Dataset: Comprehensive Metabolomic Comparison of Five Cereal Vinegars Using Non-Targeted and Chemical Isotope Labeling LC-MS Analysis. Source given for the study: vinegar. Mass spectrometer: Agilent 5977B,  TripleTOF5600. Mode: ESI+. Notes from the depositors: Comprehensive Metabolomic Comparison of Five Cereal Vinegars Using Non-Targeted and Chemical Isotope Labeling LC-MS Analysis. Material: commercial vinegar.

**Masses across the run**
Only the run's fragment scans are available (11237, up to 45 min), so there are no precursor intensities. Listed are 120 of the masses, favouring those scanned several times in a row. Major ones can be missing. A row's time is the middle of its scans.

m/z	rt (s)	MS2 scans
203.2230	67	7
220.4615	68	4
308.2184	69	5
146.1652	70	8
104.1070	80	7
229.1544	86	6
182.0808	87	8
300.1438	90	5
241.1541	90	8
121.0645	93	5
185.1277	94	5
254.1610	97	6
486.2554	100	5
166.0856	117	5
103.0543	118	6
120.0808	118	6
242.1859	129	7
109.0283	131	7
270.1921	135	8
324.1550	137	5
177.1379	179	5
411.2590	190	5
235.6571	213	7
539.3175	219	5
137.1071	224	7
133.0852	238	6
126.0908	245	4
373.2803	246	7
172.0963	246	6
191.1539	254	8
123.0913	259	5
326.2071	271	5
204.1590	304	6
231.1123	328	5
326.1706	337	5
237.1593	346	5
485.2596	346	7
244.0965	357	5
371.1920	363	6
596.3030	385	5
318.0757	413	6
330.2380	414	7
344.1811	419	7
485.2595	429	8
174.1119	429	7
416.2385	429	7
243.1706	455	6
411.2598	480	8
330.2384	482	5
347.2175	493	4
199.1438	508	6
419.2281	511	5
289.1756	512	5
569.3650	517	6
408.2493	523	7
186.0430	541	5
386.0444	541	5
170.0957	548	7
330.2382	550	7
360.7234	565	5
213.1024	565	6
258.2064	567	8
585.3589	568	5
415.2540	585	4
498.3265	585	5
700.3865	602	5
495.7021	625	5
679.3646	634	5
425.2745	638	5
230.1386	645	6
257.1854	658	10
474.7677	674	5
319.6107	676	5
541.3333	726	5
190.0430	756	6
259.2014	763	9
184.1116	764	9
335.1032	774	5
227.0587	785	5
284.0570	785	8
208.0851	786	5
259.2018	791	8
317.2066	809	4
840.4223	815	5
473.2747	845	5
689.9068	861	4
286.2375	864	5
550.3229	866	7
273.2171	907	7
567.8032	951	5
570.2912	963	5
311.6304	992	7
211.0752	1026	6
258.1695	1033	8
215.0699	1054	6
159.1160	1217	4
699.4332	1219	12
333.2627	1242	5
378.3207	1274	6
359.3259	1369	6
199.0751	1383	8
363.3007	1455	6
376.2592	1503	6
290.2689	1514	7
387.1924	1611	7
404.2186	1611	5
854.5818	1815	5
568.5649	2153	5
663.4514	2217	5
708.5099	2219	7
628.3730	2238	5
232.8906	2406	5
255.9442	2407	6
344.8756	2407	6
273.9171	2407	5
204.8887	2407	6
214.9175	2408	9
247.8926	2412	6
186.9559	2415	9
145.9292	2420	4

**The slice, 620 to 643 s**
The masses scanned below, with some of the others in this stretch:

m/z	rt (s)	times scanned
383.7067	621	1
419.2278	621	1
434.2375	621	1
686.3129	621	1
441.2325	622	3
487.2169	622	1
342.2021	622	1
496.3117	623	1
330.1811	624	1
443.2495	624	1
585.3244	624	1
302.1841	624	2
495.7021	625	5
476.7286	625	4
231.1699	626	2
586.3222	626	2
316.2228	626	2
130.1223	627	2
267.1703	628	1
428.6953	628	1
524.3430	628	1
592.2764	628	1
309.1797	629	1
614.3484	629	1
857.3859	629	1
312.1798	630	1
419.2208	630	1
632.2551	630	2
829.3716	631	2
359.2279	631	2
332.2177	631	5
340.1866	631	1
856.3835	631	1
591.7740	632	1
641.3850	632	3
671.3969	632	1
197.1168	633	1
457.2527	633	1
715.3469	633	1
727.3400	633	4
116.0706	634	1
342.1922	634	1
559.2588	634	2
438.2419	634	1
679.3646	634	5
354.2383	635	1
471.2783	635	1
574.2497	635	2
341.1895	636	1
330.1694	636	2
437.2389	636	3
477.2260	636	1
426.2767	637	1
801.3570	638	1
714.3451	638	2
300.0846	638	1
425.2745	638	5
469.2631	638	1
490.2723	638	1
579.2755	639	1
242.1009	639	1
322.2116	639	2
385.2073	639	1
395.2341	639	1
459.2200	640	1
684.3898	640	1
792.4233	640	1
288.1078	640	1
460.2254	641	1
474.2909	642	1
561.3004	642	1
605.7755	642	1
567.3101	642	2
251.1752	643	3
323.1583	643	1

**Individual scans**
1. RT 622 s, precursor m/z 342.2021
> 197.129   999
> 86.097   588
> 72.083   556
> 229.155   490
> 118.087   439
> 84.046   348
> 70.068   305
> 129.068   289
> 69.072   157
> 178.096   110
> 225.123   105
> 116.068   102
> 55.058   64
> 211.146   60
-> Ion C16H28N3O5+, likely [M+H]+ of C16H27N3O5; structure open. Confidence 0.87.
Annotated peaks: 229.155: C11H21N2O3+; 225.123: C11H17N2O3+; 197.129: C10H17N2O2+; 118.087: C5H12NO2+; 86.097: C5H12N+

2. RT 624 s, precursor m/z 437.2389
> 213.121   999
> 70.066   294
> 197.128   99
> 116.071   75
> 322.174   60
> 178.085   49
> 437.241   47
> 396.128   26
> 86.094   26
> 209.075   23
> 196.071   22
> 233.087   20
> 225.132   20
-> Ion C21H33N4O6+, likely [M+H]+ of C21H32N4O6; structure open. Confidence 0.97. Likely class: Polypeptides.
Annotated peaks: 437.241: C21H33N4O6+ precursor; 213.121: C5H17N4O5+; 197.128: C10H17N2O2+; 116.071: C5H10NO2+; 70.066: C4H8N+
Ranked candidates for C21H32N4O6 [M+H]+: 0.07 CCC(C)C(NC(=O)C1CCC(=O)N1)C(=O)N1CCCC1C(=O)N1CCCC1C(=O)O (in silico); 0.04 CC(C)CC(NC(=O)C1CCC(=O)N1)C(=O)N1CCCC1C(=O)N1CCCC1C(=O)O (in silico); 0.89 not listed

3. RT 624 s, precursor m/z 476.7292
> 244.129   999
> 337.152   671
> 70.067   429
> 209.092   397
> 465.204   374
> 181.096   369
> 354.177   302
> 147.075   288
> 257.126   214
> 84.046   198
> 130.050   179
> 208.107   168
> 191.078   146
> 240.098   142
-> Small ions: 130.050 C5H8NO3+. Formula: undetermined. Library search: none.

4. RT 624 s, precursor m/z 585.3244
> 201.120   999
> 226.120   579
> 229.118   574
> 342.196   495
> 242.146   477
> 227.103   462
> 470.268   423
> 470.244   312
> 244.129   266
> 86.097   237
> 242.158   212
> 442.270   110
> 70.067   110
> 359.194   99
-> Small ions: 86.097 C5H12N+. Often a marker: 86.097 (leucine or isoleucine immonium); isomers are possible. Formula: undetermined. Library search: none.

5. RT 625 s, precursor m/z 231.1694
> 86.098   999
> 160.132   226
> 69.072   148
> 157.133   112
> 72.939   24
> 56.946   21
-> The ion is C11H23N2O3+. A better scan would help confirm this. Much of the strong signal is not assigned to this ion.

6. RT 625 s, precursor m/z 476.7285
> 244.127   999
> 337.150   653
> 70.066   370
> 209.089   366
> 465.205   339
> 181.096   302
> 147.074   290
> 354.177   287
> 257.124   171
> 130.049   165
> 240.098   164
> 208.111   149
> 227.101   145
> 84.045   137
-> Small ions: 130.049 C5H8NO3+, 84.045 C4H6NO+, 70.066 C4H8N+. Often a marker: 70.066 (proline immonium); isomers are possible. Formula: undetermined. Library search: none.

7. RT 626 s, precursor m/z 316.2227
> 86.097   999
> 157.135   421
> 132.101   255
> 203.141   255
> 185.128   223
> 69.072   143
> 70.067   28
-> Ion C15H30N3O4+, likely [M+H]+ of C15H29N3O4; structure open. Confidence 1.00.
Annotated peaks: 203.141: C12H17N3+•; 185.128: C9H17N2O2+; 157.135: C8H17N2O+; 132.101: C6H14NO2+; 86.097: C5H12N+
Ranked candidates for C15H29N3O4 [M+H]+: 0.13 Leu-Ala-Leu, CC(C)CC(N)C(=O)NC(C)C(=O)NC(CC(C)C)C(=O)O; 0.87 not listed

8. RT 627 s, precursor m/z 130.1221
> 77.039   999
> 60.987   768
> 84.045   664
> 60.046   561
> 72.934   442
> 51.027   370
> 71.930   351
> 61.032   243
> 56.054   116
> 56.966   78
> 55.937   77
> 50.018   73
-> Tentative composition C7H16NO+. Much of the strong signal is not assigned to this ion.

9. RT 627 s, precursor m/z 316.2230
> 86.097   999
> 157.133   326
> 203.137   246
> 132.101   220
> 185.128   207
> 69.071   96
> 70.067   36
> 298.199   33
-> Ion C15H30N3O4+, likely [M+H]+ of C15H29N3O4; structure open. Confidence 0.99.
Annotated peaks: 185.128: C9H17N2O2+; 157.133: C8H17N2O+; 86.097: C5H12N+; 69.071: C5H9+
Ranked candidates for C15H29N3O4 [M+H]+: 0.13 Leu-Ala-Leu, CC(C)CC(N)C(=O)NC(C)C(=O)NC(CC(C)C)C(=O)O; 0.87 not listed

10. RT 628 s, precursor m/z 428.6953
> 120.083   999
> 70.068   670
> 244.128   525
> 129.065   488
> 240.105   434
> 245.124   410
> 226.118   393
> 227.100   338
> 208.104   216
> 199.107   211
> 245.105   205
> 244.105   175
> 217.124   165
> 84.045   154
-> Small ions: 129.065 C5H9N2O2+, 84.045 C4H6NO+. Often a marker: 84.045 (glutamate or glutamine fragment); isomers are possible. Formula: undetermined. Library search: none.

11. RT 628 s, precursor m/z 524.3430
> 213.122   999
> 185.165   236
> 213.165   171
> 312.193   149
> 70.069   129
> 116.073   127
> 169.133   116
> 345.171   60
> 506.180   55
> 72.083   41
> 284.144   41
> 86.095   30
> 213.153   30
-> Ion C26H46N5O6+, likely [M+H]+ of C26H45N5O6; structure open. Confidence 0.95. Likely class: Polypeptides.
Annotated peaks: 312.193: C15H26N3O4+; 284.144: C21H18N+; 213.165: C16H21+; 185.165: C10H21N2O+; 169.133: C9H17N2O+

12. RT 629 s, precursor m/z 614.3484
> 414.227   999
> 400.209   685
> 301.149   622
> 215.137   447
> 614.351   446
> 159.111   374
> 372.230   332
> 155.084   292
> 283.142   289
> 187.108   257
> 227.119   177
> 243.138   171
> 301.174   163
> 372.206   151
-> Formula: undetermined. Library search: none.

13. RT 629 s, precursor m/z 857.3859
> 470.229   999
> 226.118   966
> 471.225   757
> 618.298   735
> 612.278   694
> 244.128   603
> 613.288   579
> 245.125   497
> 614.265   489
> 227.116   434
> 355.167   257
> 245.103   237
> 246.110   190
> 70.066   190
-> Formula: undetermined. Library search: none.

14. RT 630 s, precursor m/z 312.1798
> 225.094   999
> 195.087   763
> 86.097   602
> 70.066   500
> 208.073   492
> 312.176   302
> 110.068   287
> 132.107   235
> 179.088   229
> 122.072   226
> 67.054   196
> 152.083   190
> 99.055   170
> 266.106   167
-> Small ions: 99.055 C4H7N2O+, 86.097 C5H12N+, 67.054 C5H7+. Often a marker: 86.097 (leucine or isoleucine immonium); isomers are possible. Formula: undetermined. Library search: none.

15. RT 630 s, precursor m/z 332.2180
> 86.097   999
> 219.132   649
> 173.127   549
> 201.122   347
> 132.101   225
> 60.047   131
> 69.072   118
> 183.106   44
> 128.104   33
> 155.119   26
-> Tentative composition C15H30N3O5+. Another ion of the same compound would help confirm this.

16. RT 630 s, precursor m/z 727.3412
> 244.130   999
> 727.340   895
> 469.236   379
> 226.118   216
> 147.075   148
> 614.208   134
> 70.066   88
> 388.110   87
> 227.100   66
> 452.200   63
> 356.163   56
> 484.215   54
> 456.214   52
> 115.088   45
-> Candidate ion formulas, none certain: C38H51N2O12+, score 0.42. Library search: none.

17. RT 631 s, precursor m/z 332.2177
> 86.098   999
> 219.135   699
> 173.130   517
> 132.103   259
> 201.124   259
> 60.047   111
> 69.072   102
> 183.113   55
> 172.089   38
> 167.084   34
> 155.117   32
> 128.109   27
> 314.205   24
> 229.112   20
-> Tentative composition C15H30N3O5+. A better scan would help confirm this.

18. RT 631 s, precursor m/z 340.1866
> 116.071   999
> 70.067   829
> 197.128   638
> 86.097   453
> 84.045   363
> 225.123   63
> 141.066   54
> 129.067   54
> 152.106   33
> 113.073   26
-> Tentatively CCC(C)C(NC(=O)C1CCC(=O)N1)C(=O)N1CCCC1C(=O)O or a related isomer (C16H25N3O5, [M+H]+). Confidence 0.52.
Annotated peaks: 225.123: C11H17N2O3+; 197.128: C10H17N2O2+; 141.066: C6H9N2O2+; 129.067: C5H9N2O2+; 116.071: C5H10NO2+; 86.097: C5H12N+; 84.045: C4H6NO+
Ranked candidates for C16H25N3O5 [M+H]+: 0.36 CCC(C)C(NC(=O)C1CCC(=O)N1)C(=O)N1CCCC1C(=O)O; 0.11 CC(C)CC(NC(=O)C1CCC(=O)N1)C(=O)N1CCCC1C(=O)O; 0.53 not listed

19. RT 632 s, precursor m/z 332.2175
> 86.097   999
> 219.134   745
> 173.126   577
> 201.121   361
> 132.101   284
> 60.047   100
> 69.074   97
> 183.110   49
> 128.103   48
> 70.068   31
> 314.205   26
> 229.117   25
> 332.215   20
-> Tentative composition C15H30N3O5+. Another ion of the same compound would help confirm this. Confidence 0.78.
Annotated peaks: 332.215: C15H30N3O5+ precursor; 219.134: C9H19N2O4+; 132.101: C6H14NO2+; 86.097: C5H12N+

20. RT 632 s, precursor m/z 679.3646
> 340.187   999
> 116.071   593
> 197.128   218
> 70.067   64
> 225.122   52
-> Appears at about the same time as scan 18, and the two masses fit one molecule, C16H25N3O5, as [M+H]+ there and [2M+H]+ here. That would make the ion C32H51N6O10+.
Annotated peaks: 340.187: C16H26N3O5+; 197.128: C10H17N2O2+; 116.071: C5H10NO2+

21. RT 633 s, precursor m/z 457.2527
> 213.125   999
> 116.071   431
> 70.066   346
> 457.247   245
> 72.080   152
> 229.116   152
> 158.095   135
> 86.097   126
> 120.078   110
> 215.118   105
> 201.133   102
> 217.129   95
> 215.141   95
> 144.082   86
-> Small ions: 116.071 C5H10NO2+, 86.097 C5H12N+, 72.080 C4H10N+, 70.066 C4H8N+. Often a marker: 70.066 (proline immonium); isomers are possible. Formula: undetermined. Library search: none.

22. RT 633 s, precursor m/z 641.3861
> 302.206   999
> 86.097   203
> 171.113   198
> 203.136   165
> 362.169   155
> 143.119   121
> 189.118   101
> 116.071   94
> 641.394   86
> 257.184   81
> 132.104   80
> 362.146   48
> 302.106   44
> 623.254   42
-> Small ions: 143.119 C7H15N2O+, 116.071 C5H10NO2+, 86.097 C5H12N+. Often a marker: 86.097 (leucine or isoleucine immonium); isomers are possible. Formula: undetermined. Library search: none.

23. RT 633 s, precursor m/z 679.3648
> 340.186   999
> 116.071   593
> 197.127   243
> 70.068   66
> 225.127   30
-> Appears at about the same time as scan 18, and the two masses fit one molecule, C16H25N3O5, as [M+H]+ there and [2M+H]+ here. So this ion is probably C32H51N6O10+.
Annotated peaks: 116.071: C5H10NO2+

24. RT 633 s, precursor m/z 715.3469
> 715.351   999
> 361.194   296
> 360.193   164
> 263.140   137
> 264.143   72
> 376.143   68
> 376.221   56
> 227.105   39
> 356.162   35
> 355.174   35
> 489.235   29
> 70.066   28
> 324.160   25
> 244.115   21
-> Ion C34H48N7O10+, likely [M+H]+ of C34H47N7O10; structure open. The selected precursor is its M+1 isotope peak. Confidence 0.84.

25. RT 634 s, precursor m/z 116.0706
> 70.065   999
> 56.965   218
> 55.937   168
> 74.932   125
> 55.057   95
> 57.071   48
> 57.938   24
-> The ion is C5H10NO2+. May be an in-source fragment. Confidence 1.00.
Annotated peaks: 70.065: C4H8N+; 57.071: C4H9+

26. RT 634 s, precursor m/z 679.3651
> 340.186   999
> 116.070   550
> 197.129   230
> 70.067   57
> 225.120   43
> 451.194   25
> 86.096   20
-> Elutes with scan 18, and together they fit one molecule, C16H25N3O5, as [M+H]+ there and [2M+H]+ here. That would make the ion C32H51N6O10+.
Annotated peaks: 340.186: C16H26N3O5+; 225.120: C6H17N4O5+; 197.129: C10H17N2O2+; 116.070: C5H10NO2+

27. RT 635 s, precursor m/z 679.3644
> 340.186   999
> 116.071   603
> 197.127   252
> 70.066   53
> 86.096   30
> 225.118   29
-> Appears at about the same time as scan 18, and together they fit one molecule, C16H25N3O5, as [M+H]+ there and [2M+H]+ here. The ion is then C32H51N6O10+.
Annotated peaks: 340.186: C16H26N3O5+; 197.127: C8H15N5O+•; 116.071: C5H10NO2+; 70.066: C4H8N+

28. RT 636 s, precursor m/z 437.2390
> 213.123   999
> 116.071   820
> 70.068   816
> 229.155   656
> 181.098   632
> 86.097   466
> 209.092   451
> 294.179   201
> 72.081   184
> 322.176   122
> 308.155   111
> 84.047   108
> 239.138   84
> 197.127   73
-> Ion C21H33N4O6+, likely [M+H]+ of C21H32N4O6; structure open. Confidence 0.98.
Annotated peaks: 322.176: C16H24N3O4+; 239.138: C12H19N2O3+; 229.155: C11H21N2O3+; 213.123: C10H17N2O3+; 209.092: C10H13N2O3+; 181.098: C9H13N2O2+; 116.071: C5H10NO2+; 86.097: C5H12N+; 72.081: C4H10N+

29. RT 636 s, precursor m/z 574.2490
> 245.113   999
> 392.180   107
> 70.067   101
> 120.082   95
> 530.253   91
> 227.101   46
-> Small ions: 120.082 C8H10N+. Formula: undetermined. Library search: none.

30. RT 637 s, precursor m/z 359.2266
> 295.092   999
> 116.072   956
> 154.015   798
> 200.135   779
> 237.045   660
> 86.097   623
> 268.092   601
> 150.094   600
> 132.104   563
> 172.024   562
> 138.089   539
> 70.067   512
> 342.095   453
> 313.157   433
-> Tentative composition C16H31N4O5+. A better scan would help confirm this.

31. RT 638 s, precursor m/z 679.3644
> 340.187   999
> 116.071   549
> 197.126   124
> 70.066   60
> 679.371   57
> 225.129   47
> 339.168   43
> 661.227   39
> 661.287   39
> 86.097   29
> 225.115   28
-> Comes out with scan 18, and the two masses fit one molecule, C16H25N3O5, as [M+H]+ there and [2M+H]+ here. So this ion is probably C32H51N6O10+.
Annotated peaks: 679.371: C32H51N6O10+ precursor; 340.187: C16H26N3O5+; 225.129: C16H17O+; 197.126: C8H15N5O+•; 116.071: C5H10NO2+

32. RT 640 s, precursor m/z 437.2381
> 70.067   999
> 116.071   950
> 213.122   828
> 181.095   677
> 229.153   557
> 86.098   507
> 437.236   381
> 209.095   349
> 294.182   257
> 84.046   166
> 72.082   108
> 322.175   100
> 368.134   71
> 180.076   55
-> Ion C21H33N4O6+, likely [M+H]+ of C21H32N4O6; structure open. Confidence 0.98.
Annotated peaks: 437.236: C21H33N4O6+ precursor; 322.175: C16H24N3O4+; 294.182: C15H24N3O3+; 213.122: C10H17N2O3+; 209.095: C15H13O+; 116.071: C5H10NO2+

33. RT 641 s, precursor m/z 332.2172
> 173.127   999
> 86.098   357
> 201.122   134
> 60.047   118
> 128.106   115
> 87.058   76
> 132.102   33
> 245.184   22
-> The ion is C15H30N3O5+. A better scan would help confirm this.

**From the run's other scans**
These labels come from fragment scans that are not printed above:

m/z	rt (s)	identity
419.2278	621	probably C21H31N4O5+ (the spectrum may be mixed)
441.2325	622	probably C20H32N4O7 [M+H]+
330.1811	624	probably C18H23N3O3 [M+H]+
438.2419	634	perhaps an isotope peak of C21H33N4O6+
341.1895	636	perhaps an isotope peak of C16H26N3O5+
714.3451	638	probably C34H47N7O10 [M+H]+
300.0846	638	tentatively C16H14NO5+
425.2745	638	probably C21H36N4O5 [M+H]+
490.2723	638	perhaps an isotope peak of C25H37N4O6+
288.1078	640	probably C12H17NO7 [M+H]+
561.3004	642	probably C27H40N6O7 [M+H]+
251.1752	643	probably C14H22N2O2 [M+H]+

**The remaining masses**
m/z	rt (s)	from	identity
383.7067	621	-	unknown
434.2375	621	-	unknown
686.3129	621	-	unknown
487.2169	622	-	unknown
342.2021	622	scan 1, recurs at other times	probably C16H27N3O5 [M+H]+ (perhaps background, or a peak's tail)
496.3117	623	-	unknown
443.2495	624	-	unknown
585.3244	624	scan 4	unknown
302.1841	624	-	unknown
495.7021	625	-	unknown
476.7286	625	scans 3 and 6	unknown
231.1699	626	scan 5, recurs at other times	probably C11H23N2O3+ (the spectrum may be mixed) (perhaps background, or a peak's tail)
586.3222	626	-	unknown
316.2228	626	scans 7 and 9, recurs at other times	probably C15H29N3O4 [M+H]+ (perhaps background, or a peak's tail)
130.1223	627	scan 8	tentatively C7H16NO+ (the spectrum may be mixed)
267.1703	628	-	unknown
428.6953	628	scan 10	unknown
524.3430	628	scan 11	probably C26H45N5O6 [M+H]+
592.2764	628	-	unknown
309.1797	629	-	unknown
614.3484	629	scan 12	unknown
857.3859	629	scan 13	unknown
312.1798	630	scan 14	unknown
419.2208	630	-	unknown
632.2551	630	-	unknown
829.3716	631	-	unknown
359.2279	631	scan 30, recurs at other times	tentatively C16H31N4O5+ (perhaps background, or a peak's tail)
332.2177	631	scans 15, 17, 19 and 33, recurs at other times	tentatively C15H30N3O5+ (perhaps background, or a peak's tail)
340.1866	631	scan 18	tentatively CCC(C)C(NC(=O)C1CCC(=O)N1)C(=O)N1CCCC1C(=O)O or an isomer, C16H25N3O5 [M+H]+
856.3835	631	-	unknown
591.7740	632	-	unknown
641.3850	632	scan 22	unknown
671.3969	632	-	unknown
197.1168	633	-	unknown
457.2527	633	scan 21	unknown
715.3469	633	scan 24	perhaps an isotope peak of C34H48N7O10+
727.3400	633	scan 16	unknown
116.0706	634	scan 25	C5H10NO2+
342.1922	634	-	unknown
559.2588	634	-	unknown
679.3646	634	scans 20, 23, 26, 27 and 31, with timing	probably [2M+H]+ of the molecule that gives 340.1866 (tentatively CCC(C)C(NC(=O)C1CCC(=O)N1)C(=O)N1CCCC1C(=O)O or an isomer)
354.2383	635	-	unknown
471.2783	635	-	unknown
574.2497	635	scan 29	unknown
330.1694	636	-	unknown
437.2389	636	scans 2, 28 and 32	probably C21H32N4O6 [M+H]+
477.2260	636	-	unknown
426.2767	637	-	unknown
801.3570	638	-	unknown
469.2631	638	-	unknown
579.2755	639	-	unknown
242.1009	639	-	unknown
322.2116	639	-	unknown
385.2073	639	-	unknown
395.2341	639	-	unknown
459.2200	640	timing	probably [M+Na]+ of the molecule that gives 437.2389 (C21H32N4O6)
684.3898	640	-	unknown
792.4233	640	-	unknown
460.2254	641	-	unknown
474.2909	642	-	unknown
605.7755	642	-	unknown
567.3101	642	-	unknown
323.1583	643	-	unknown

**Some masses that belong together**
- At 631 s, 2 masses probably come from one molecule, tentatively CCC(C)C(NC(=O)C1CCC(=O)N1)C(=O)N1CCCC1C(=O)O or an isomer (C16H25N3O5): 340.1866 [M+H]+ and 679.3646 [2M+H]+.
- At 636 s, 2 masses probably come from one molecule, C21H32N4O6: 437.2389 [M+H]+ and 459.2200 [M+Na]+.